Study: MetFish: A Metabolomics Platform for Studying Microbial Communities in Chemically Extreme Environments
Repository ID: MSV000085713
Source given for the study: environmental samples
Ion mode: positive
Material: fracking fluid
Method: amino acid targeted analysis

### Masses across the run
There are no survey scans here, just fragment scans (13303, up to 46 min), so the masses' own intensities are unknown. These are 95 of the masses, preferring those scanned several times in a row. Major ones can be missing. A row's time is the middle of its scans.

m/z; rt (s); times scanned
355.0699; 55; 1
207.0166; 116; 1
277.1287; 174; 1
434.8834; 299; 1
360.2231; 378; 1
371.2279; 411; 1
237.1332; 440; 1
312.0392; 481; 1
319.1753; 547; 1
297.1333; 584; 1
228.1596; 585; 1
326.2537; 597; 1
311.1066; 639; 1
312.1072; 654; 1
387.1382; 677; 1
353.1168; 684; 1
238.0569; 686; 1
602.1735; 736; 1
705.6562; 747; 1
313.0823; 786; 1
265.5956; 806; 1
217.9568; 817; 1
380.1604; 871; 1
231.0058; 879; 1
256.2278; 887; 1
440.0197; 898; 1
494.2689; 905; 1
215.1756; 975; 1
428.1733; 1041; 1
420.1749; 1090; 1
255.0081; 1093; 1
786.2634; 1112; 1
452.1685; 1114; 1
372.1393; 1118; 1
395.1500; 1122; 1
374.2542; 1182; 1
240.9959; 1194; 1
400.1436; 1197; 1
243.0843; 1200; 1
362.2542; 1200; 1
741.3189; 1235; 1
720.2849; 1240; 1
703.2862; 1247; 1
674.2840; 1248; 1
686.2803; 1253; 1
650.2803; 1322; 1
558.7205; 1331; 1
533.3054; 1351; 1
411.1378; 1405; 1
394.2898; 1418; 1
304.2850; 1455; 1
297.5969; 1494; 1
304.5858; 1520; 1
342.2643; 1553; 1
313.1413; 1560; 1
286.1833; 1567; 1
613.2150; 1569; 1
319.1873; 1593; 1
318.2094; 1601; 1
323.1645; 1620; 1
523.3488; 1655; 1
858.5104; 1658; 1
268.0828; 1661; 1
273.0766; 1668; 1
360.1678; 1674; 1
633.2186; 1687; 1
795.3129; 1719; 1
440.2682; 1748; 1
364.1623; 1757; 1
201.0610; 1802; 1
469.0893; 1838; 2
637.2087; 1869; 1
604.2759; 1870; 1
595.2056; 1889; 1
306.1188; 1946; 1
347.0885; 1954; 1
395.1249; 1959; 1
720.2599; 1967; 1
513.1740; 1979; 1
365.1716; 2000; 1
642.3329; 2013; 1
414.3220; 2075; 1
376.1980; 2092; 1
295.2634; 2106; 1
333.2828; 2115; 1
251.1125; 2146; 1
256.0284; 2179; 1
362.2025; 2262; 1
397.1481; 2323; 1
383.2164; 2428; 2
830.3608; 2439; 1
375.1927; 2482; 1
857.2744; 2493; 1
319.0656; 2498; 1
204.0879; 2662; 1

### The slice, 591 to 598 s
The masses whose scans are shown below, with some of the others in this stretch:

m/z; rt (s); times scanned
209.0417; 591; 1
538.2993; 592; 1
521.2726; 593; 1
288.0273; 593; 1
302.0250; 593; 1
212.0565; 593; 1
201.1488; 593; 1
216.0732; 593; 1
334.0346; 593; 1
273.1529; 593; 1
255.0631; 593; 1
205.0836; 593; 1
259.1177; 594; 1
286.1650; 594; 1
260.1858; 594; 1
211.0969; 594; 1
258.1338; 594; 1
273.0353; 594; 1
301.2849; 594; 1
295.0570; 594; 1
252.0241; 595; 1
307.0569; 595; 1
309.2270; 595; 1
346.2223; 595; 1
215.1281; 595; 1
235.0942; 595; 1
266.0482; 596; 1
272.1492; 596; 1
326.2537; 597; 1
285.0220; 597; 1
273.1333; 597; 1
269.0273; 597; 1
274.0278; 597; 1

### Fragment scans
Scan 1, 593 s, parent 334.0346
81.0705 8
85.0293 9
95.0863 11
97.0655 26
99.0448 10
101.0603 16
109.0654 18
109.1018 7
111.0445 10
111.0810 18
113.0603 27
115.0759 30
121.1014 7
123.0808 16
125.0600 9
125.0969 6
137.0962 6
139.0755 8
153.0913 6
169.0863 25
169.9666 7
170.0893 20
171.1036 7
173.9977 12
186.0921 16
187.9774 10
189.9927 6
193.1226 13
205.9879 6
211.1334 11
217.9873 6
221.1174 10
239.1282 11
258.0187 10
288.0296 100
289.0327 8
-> Precursor loses CH2O2 to 288.0296, C6H10O4 to 187.9774. Ranked ion formulas (unconfirmed): C10H12N3O8S+, score 0.74. Top candidate: [M+H]+ of C10H11N3O8S. If C10H12N3O8S+: fragment formulas: 288.0296 C9H10N3O6S+, 258.0187 C8H8N3O5S+, 217.9873 C5H4N3O5S+, 205.9879 C4H4N3O5S+, 189.9927 C4H4N3O4S+, 187.9774 C4H2N3O4S+, 173.9977 C4H4N3O3S+, 169.9666 C4N3O3S+, 139.0755 C8H11O2+, 125.0600 C7H9O2+, 123.0808 C8H11O+, 113.0603 C6H9O2+, 111.0810 C7H11O+, 111.0445 C6H7O2+, 109.0654 C7H9O+, 101.0603 C5H9O2+, 99.0448 C5H7O2+, 97.0655 C6H9O+, 95.0863 C7H11+, 85.0293 C4H5O2+, 81.0705 C6H9+. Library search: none.

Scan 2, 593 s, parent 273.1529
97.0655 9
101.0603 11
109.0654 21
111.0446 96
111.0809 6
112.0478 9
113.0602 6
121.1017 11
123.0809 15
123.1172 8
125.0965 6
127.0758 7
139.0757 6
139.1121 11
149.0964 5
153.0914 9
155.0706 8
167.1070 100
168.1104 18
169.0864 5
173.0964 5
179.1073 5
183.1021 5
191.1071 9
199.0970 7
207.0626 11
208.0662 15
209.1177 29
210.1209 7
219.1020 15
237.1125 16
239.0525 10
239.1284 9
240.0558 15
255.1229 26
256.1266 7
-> Likely formula C13H18O5 ([M+NH4]+, ion C13H22NO5+). What was isolated is the M+1 isotope of that ion.

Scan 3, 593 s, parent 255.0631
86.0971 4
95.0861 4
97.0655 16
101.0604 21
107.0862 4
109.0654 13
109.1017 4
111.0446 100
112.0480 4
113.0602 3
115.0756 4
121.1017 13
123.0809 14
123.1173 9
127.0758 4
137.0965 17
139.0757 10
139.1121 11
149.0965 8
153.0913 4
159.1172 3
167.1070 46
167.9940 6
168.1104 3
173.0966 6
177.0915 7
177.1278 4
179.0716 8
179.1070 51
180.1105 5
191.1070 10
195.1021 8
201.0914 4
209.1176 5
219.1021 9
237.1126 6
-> [M+K]+ of C10H16O5; best candidate, uncertain: Lactone G (AA-DEG), O=C1CCCCC(=O)OCCOCCO1. Another ion of the same compound would help confirm this.
Peak assignments: m/z 95.0861 C7H11+ | m/z 97.0655 C6H9O+ | m/z 101.0604 C5H9O2+ | m/z 109.0654 C7H9O+ | m/z 111.0446 C6H7O2+ | m/z 121.1017 C9H13+ | m/z 123.0809 C8H11O+ | m/z 127.0758 C7H11O2+ | m/z 137.0965 C9H13O+ | m/z 139.0757 C8H11O2+ | m/z 179.0716 C10H11O3+

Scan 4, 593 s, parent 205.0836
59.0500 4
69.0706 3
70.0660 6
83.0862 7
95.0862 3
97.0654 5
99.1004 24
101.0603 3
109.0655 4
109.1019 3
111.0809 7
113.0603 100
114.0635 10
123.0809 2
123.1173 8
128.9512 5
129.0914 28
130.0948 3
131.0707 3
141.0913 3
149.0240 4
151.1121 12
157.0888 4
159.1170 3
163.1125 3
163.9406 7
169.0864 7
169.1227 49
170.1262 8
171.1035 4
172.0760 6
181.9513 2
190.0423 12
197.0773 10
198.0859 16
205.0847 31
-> Best ion formula, uncertain: C10H14NaO3+.
Peak assignments: m/z 59.0500 C3H7O+ | m/z 83.0862 C6H11+ | m/z 97.0654 C6H9O+ | m/z 111.0809 C7H11O+ | m/z 113.0603 C6H9O2+ | m/z 129.0914 C7H13O2+ | m/z 169.0864 C9H13O3+ | m/z 205.0847 precursor
Candidates for C10H14O3 [M+Na]+, with the chance of each: Furfuryl pentanoate, CCCCC(=O)OCc1ccco1, p=0.31 | Furfuryl isovalerate, CC(C)CC(=O)OCc1ccco1, p=0.12 | not listed, p=0.57

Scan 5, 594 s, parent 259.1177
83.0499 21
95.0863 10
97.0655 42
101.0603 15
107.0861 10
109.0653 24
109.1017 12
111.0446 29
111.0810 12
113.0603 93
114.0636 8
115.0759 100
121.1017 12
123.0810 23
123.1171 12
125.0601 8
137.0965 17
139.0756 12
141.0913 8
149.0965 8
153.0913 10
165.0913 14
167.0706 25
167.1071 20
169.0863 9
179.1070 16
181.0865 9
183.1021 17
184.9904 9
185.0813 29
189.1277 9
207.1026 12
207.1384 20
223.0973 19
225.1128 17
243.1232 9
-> Likely formula C12H18O6 ([M+H]+, ion C12H19O6+).
Peak assignments: m/z 83.0499 C5H7O+ | m/z 95.0863 C7H11+ | m/z 97.0655 C6H9O+ | m/z 101.0603 C5H9O2+ | m/z 107.0861 C8H11+ | m/z 109.0653 C7H9O+ | m/z 109.1017 C8H13+ | m/z 111.0446 C6H7O2+ | m/z 111.0810 C7H11O+ | m/z 113.0603 C6H9O2+ | m/z 115.0759 C6H11O2+ | m/z 121.1017 C9H13+ | m/z 123.0810 C8H11O+ | m/z 123.1171 C9H15+ | m/z 125.0601 C7H9O2+ | m/z 137.0965 C9H13O+ | m/z 139.0756 C8H11O2+ | m/z 141.0913 C8H13O2+ | m/z 149.0965 C10H13O+ | m/z 153.0913 C9H13O2+ | m/z 165.0913 C10H13O2+ | m/z 167.0706 C9H11O3+ | m/z 167.1071 C10H15O2+ | m/z 169.0863 C9H13O3+ | m/z 179.1070 C11H15O2+ | m/z 181.0865 C10H13O3+ | m/z 183.1021 C10H15O3+ | m/z 185.0813 C9H13O4+ | m/z 223.0973 C12H15O4+

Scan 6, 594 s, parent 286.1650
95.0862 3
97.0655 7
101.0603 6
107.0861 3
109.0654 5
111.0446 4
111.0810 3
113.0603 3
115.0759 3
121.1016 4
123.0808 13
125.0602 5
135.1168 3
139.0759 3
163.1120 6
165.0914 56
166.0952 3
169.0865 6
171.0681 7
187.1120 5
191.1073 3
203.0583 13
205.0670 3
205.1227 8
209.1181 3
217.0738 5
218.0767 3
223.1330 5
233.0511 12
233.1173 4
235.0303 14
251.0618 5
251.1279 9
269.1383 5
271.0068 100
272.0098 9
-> Likely formula C14H20O5 ([M+NH4]+, ion C14H24NO5+).

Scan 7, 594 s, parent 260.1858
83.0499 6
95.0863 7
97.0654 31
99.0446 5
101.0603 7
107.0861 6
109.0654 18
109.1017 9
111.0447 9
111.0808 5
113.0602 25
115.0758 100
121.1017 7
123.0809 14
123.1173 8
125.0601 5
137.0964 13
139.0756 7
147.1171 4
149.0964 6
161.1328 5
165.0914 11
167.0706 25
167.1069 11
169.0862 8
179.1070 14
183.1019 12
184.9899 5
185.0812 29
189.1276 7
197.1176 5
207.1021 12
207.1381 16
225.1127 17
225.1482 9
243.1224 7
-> Likely formula C13H22O4 ([M+NH4]+, ion C13H26NO4+).
Peak assignments: m/z 83.0499 C5H7O+ | m/z 95.0863 C7H11+ | m/z 97.0654 C6H9O+ | m/z 99.0446 C5H7O2+ | m/z 101.0603 C5H9O2+ | m/z 107.0861 C8H11+ | m/z 109.0654 C7H9O+ | m/z 109.1017 C8H13+ | m/z 111.0447 C6H7O2+ | m/z 111.0808 C7H11O+ | m/z 113.0602 C6H9O2+ | m/z 115.0758 C6H11O2+ | m/z 121.1017 C9H13+ | m/z 123.0809 C8H11O+ | m/z 123.1173 C9H15+ | m/z 125.0601 C7H9O2+ | m/z 137.0964 C9H13O+ | m/z 139.0756 C8H11O2+ | m/z 147.1171 C11H15+ | m/z 149.0964 C10H13O+ | m/z 161.1328 C12H17+ | m/z 165.0914 C10H13O2+ | m/z 167.1069 C10H15O2+ | m/z 179.1070 C11H15O2+ | m/z 183.1019 C10H15O3+ | m/z 189.1276 C13H17O+ | m/z 197.1176 C11H17O3+ | m/z 207.1381 C13H19O2+

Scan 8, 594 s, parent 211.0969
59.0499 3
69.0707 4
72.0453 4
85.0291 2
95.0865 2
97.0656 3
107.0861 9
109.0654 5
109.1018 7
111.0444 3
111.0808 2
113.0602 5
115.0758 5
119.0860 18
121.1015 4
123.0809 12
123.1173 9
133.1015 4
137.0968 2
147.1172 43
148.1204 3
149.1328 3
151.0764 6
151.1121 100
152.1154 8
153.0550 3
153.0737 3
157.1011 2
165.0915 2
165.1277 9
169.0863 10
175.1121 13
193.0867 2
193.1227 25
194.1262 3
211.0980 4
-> Composition C11H15O4+; not identified further.
Peak assignments: m/z 107.0861 C8H11+ | m/z 109.0654 C7H9O+ | m/z 109.1018 C8H13+ | m/z 113.0602 C6H9O2+ | m/z 115.0758 C6H11O2+ | m/z 119.0860 C9H11+ | m/z 123.0809 C8H11O+ | m/z 123.1173 C9H15+ | m/z 133.1015 C10H13+ | m/z 151.0764 C9H11O2+ | m/z 169.0863 C9H13O3+ | m/z 211.0980 precursor

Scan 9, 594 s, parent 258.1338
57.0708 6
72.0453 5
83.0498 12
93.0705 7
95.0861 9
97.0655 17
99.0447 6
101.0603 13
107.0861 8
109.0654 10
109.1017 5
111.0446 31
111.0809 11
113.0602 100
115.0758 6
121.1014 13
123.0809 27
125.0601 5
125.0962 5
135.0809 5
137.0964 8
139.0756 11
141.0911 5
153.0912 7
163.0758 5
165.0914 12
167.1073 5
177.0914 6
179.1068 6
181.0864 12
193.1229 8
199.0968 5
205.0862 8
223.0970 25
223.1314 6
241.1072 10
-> Composition C12H20NO5+; not identified further.
Peak assignments: m/z 57.0708 C4H9+ | m/z 83.0498 C5H7O+ | m/z 93.0705 C7H9+ | m/z 95.0861 C7H11+ | m/z 97.0655 C6H9O+ | m/z 99.0447 C5H7O2+ | m/z 101.0603 C5H9O2+ | m/z 107.0861 C8H11+ | m/z 109.0654 C7H9O+ | m/z 109.1017 C8H13+ | m/z 111.0446 C6H7O2+ | m/z 111.0809 C7H11O+ | m/z 113.0602 C6H9O2+ | m/z 115.0758 C6H11O2+ | m/z 121.1014 C9H13+ | m/z 123.0809 C8H11O+ | m/z 125.0601 C7H9O2+ | m/z 125.0962 C8H13O+ | m/z 135.0809 C9H11O+ | m/z 137.0964 C9H13O+ | m/z 139.0756 C8H11O2+ | m/z 141.0911 C8H13O2+ | m/z 153.0912 C9H13O2+ | m/z 163.0758 C10H11O2+ | m/z 165.0914 C10H13O2+ | m/z 167.1073 C10H15O2+ | m/z 177.0914 C11H13O2+ | m/z 179.1068 C11H15O2+ | m/z 181.0864 C10H13O3+ | m/z 199.0968 C10H15O4+ | m/z 205.0862 C12H13O3+ | m/z 223.0970 C12H15O4+

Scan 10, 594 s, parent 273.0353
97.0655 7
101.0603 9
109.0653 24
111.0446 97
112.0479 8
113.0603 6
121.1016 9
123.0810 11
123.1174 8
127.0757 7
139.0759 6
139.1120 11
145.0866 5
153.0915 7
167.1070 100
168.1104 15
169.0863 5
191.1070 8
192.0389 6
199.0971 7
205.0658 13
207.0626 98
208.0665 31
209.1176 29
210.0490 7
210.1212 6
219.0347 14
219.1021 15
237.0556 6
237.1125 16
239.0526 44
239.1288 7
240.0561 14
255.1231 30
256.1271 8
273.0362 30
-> No formula scored well. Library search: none.

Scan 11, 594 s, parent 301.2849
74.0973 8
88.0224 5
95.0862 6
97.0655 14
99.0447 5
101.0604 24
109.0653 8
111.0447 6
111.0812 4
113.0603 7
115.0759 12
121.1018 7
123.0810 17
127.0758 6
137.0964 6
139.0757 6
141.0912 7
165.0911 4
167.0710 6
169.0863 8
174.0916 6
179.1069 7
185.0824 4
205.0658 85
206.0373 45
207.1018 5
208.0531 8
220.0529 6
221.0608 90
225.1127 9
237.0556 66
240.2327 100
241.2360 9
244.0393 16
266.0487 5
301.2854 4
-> Best ion formula, uncertain: C17H37N2O2+. Much of the strong signal is not assigned to this ion.

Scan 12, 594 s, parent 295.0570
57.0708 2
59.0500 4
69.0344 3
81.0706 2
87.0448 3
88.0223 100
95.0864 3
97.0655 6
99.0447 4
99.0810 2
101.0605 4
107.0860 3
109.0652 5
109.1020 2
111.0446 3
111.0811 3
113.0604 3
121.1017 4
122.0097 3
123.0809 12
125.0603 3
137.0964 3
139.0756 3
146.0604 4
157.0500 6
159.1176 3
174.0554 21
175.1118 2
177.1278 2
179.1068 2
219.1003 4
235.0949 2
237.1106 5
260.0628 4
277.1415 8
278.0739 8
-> Likely formula C13H14N2O2S2 ([M+H]+, ion C13H15N2O2S2+).
Peak assignments: m/z 59.0500 C3H7O+ | m/z 88.0223 C3H6NS+ | m/z 97.0655 C6H9O+ | m/z 99.0447 C5H7O2+ | m/z 109.0652 C7H9O+ | m/z 123.0809 C8H11O+ | m/z 146.0604 C9H8NO+ | m/z 174.0554 C10H8NO2+

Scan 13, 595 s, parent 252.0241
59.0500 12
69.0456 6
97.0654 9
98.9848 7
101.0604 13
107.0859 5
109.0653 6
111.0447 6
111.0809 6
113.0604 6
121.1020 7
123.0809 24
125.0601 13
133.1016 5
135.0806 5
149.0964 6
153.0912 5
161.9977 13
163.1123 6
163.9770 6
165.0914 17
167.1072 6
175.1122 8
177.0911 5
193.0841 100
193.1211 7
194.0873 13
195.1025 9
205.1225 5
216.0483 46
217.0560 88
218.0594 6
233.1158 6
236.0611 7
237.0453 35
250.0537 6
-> Precursor loses HCl to 216.0483. Fragments with one fitting formula: 69.0456 C3H5N2+. No formula scored well. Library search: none.

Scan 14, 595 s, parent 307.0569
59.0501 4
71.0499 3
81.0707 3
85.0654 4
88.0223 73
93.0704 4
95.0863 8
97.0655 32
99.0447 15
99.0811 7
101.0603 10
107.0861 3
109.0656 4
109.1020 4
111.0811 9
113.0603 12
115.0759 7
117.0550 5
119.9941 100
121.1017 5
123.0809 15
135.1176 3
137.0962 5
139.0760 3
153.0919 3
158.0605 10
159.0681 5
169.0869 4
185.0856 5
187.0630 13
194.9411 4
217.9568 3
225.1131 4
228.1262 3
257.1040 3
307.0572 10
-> Ranked ion formulas (unconfirmed): C14H15N2O2S2+, score 0.68. Top candidate: [M+H]+ of C14H14N2O2S2. If C14H15N2O2S2+: assigned ions: 158.0605 C10H8NO+, 123.0809 C8H11O+, 119.9941 C3H6NS2+, 115.0759 C6H11O2+, 113.0603 C6H9O2+, 111.0811 C7H11O+, 109.0656 C7H9O+, 101.0603 C5H9O2+, 99.0811 C6H11O+, 99.0447 C5H7O2+, 97.0655 C6H9O+, 95.0863 C7H11+, 93.0704 C7H9+, 88.0223 C3H6NS+. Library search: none.

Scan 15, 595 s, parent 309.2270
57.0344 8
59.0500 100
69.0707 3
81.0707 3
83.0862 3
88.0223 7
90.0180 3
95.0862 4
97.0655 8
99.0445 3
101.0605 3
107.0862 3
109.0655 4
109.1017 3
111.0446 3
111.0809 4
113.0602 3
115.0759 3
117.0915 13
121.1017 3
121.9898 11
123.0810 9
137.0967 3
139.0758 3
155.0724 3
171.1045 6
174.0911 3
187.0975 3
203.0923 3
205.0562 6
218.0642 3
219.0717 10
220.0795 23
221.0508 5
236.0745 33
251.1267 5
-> [M+H]+ of C15H32O6; a weak lead is PPG (5), CC(O)COC(C)COC(C)COC(C)COC(C)CO or something close to it.
Peak assignments: m/z 57.0344 C3H5O+ | m/z 59.0500 C3H7O+ | m/z 95.0862 C7H11+ | m/z 97.0655 C6H9O+ | m/z 109.0655 C7H9O+ | m/z 111.0809 C7H11O+ | m/z 117.0915 C6H13O2+ | m/z 123.0810 C8H11O+
Candidates for C15H32O6 [M+H]+, with the chance of each: PPG (5), CC(O)COC(C)COC(C)COC(C)COC(C)CO, p=0.43 | CC(O)COC(C)COCC(C)OCC(C)OCC(C)O, p=0.06 | 2-[2-(2-hydroxypropoxy)propoxy]-7-methyloctane-1,5,7-triol, CC(O)COC(C)COC(CO)CCC(O)CC(C)(C)O, p=0.04 | not listed, p=0.47

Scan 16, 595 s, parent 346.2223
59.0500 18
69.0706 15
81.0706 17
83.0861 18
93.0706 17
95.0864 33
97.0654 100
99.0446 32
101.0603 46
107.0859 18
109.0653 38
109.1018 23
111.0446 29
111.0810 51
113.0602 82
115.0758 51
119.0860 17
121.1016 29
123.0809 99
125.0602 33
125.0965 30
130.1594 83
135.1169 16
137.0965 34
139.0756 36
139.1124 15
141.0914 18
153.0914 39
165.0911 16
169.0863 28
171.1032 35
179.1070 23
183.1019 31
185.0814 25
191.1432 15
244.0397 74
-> Composition C17H32NO6+; not identified further.
Peak assignments: m/z 59.0500 C3H7O+ | m/z 69.0706 C5H9+ | m/z 81.0706 C6H9+ | m/z 83.0861 C6H11+ | m/z 93.0706 C7H9+ | m/z 95.0864 C7H11+ | m/z 97.0654 C6H9O+ | m/z 99.0446 C5H7O2+ | m/z 101.0603 C5H9O2+ | m/z 107.0859 C8H11+ | m/z 109.0653 C7H9O+ | m/z 109.1018 C8H13+ | m/z 111.0446 C6H7O2+ | m/z 111.0810 C7H11O+ | m/z 113.0602 C6H9O2+ | m/z 115.0758 C6H11O2+ | m/z 119.0860 C9H11+ | m/z 121.1016 C9H13+ | m/z 123.0809 C8H11O+ | m/z 125.0602 C7H9O2+ | m/z 125.0965 C8H13O+ | m/z 135.1169 C10H15+ | m/z 137.0965 C9H13O+ | m/z 139.0756 C8H11O2+ | m/z 139.1124 C9H15O+ | m/z 141.0914 C8H13O2+ | m/z 153.0914 C9H13O2+ | m/z 165.0911 C10H13O2+ | m/z 169.0863 C9H13O3+ | m/z 179.1070 C11H15O2+ | m/z 183.1019 C10H15O3+ | m/z 185.0814 C9H13O4+

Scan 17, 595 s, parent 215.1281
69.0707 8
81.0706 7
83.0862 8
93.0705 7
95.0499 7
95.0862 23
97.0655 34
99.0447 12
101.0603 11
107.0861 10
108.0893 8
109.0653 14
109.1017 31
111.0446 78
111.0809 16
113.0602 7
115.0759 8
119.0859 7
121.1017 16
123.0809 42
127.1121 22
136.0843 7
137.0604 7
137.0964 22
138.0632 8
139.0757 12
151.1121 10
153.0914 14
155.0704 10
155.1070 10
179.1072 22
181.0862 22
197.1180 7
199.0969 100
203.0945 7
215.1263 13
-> Composition C11H19O4+; not identified further.
Peak assignments: m/z 69.0707 C5H9+ | m/z 81.0706 C6H9+ | m/z 83.0862 C6H11+ | m/z 93.0705 C7H9+ | m/z 95.0499 C6H7O+ | m/z 95.0862 C7H11+ | m/z 97.0655 C6H9O+ | m/z 99.0447 C5H7O2+ | m/z 101.0603 C5H9O2+ | m/z 107.0861 C8H11+ | m/z 109.0653 C7H9O+ | m/z 109.1017 C8H13+ | m/z 111.0446 C6H7O2+ | m/z 111.0809 C7H11O+ | m/z 113.0602 C6H9O2+ | m/z 115.0759 C6H11O2+ | m/z 119.0859 C9H11+ | m/z 121.1017 C9H13+ | m/z 123.0809 C8H11O+ | m/z 127.1121 C8H15O+ | m/z 137.0604 C8H9O2+ | m/z 137.0964 C9H13O+ | m/z 139.0757 C8H11O2+ | m/z 151.1121 C10H15O+ | m/z 153.0914 C9H13O2+ | m/z 155.0704 C8H11O3+ | m/z 155.1070 C9H15O2+ | m/z 179.1072 C11H15O2+ | m/z 181.0862 C10H13O3+ | m/z 197.1180 C11H17O3+ | m/z 199.0969 C10H15O4+

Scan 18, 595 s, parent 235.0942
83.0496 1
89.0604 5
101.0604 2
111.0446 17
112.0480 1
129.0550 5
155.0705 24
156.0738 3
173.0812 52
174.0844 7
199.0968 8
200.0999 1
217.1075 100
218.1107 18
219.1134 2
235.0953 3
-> Fragments with one fitting formula: 111.0446 C6H7O2+, 89.0604 C4H9O2+. No formula scored well. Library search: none.

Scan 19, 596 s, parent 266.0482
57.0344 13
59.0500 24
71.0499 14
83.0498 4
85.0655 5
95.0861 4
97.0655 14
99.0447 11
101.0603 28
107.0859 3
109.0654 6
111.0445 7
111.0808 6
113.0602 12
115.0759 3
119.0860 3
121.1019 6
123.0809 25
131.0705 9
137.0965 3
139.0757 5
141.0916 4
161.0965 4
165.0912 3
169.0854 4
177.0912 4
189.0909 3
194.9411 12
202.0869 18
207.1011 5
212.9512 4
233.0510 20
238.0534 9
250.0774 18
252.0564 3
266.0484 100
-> Precursor loses CO to 238.0534. Ranked ion formulas (unconfirmed): C12H12NO4S+, score 0.79. Top candidate: [M+H]+ of C12H11NO4S. If C12H12NO4S+: peaks explained: 202.0869 C12H12NO2+, 119.0860 C9H11+, 113.0602 C6H9O2+, 111.0445 C6H7O2+, 109.0654 C7H9O+, 99.0447 C5H7O2+, 97.0655 C6H9O+, 83.0498 C5H7O+, 71.0499 C4H7O+, 59.0500 C3H7O+, 57.0344 C3H5O+. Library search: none.

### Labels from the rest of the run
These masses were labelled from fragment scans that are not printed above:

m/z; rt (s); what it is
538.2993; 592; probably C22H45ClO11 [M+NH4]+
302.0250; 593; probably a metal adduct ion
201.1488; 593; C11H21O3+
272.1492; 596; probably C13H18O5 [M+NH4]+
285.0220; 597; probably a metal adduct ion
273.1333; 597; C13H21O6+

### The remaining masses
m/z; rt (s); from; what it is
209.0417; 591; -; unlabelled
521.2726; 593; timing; probably [M+H]+ of the molecule that gives 538.2993 (C22H45ClO11)
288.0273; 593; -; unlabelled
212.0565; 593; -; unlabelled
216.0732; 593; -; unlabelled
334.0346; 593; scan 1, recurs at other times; unlabelled (perhaps background, or a peak's tail)
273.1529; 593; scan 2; perhaps an isotope peak of C13H22NO5+
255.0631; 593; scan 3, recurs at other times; tentatively Lactone G (AA-DEG), C10H16O5 [M+K]+, usually a lab contaminant (perhaps background, or a peak's tail)
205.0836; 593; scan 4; tentatively C10H14NaO3+
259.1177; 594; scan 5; probably C12H18O6 [M+H]+
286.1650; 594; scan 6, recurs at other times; probably C14H20O5 [M+NH4]+ (perhaps background, or a peak's tail)
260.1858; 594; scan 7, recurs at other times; probably C13H22O4 [M+NH4]+ (perhaps background, or a peak's tail)
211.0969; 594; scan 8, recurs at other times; C11H15O4+ (perhaps background, or a peak's tail)
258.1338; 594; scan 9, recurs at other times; C12H20NO5+ (perhaps background, or a peak's tail)
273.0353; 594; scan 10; unlabelled
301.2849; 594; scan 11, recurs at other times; tentatively C17H37N2O2+ (the spectrum may be mixed) (perhaps background, or a peak's tail)
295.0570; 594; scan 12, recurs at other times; probably C13H14N2O2S2 [M+H]+ (perhaps background, or a peak's tail)
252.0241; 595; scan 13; unlabelled
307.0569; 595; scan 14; unlabelled
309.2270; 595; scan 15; tentatively PPG (5) or an isomer, C15H32O6 [M+H]+, usually a lab contaminant
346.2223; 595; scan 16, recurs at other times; C17H32NO6+ (perhaps background, or a peak's tail)
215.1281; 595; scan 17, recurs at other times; C11H19O4+ (perhaps background, or a peak's tail)
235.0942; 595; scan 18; unlabelled
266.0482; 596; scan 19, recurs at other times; unlabelled (perhaps background, or a peak's tail)
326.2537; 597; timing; probably [M+NH4]+ of the molecule that gives 309.2270 (tentatively PPG (5) or an isomer), usually a lab contaminant
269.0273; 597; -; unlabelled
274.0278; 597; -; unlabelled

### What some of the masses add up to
- At 592 s, 2 masses probably come from one molecule, C22H45ClO11: 538.2993 [M+NH4]+ and 521.2726 [M+H]+.
- At 595 s, 2 masses probably come from one molecule, tentatively PPG (5) or an isomer (C15H32O6), usually a lab contaminant: 309.2270 [M+H]+ and 326.2537 [M+NH4]+.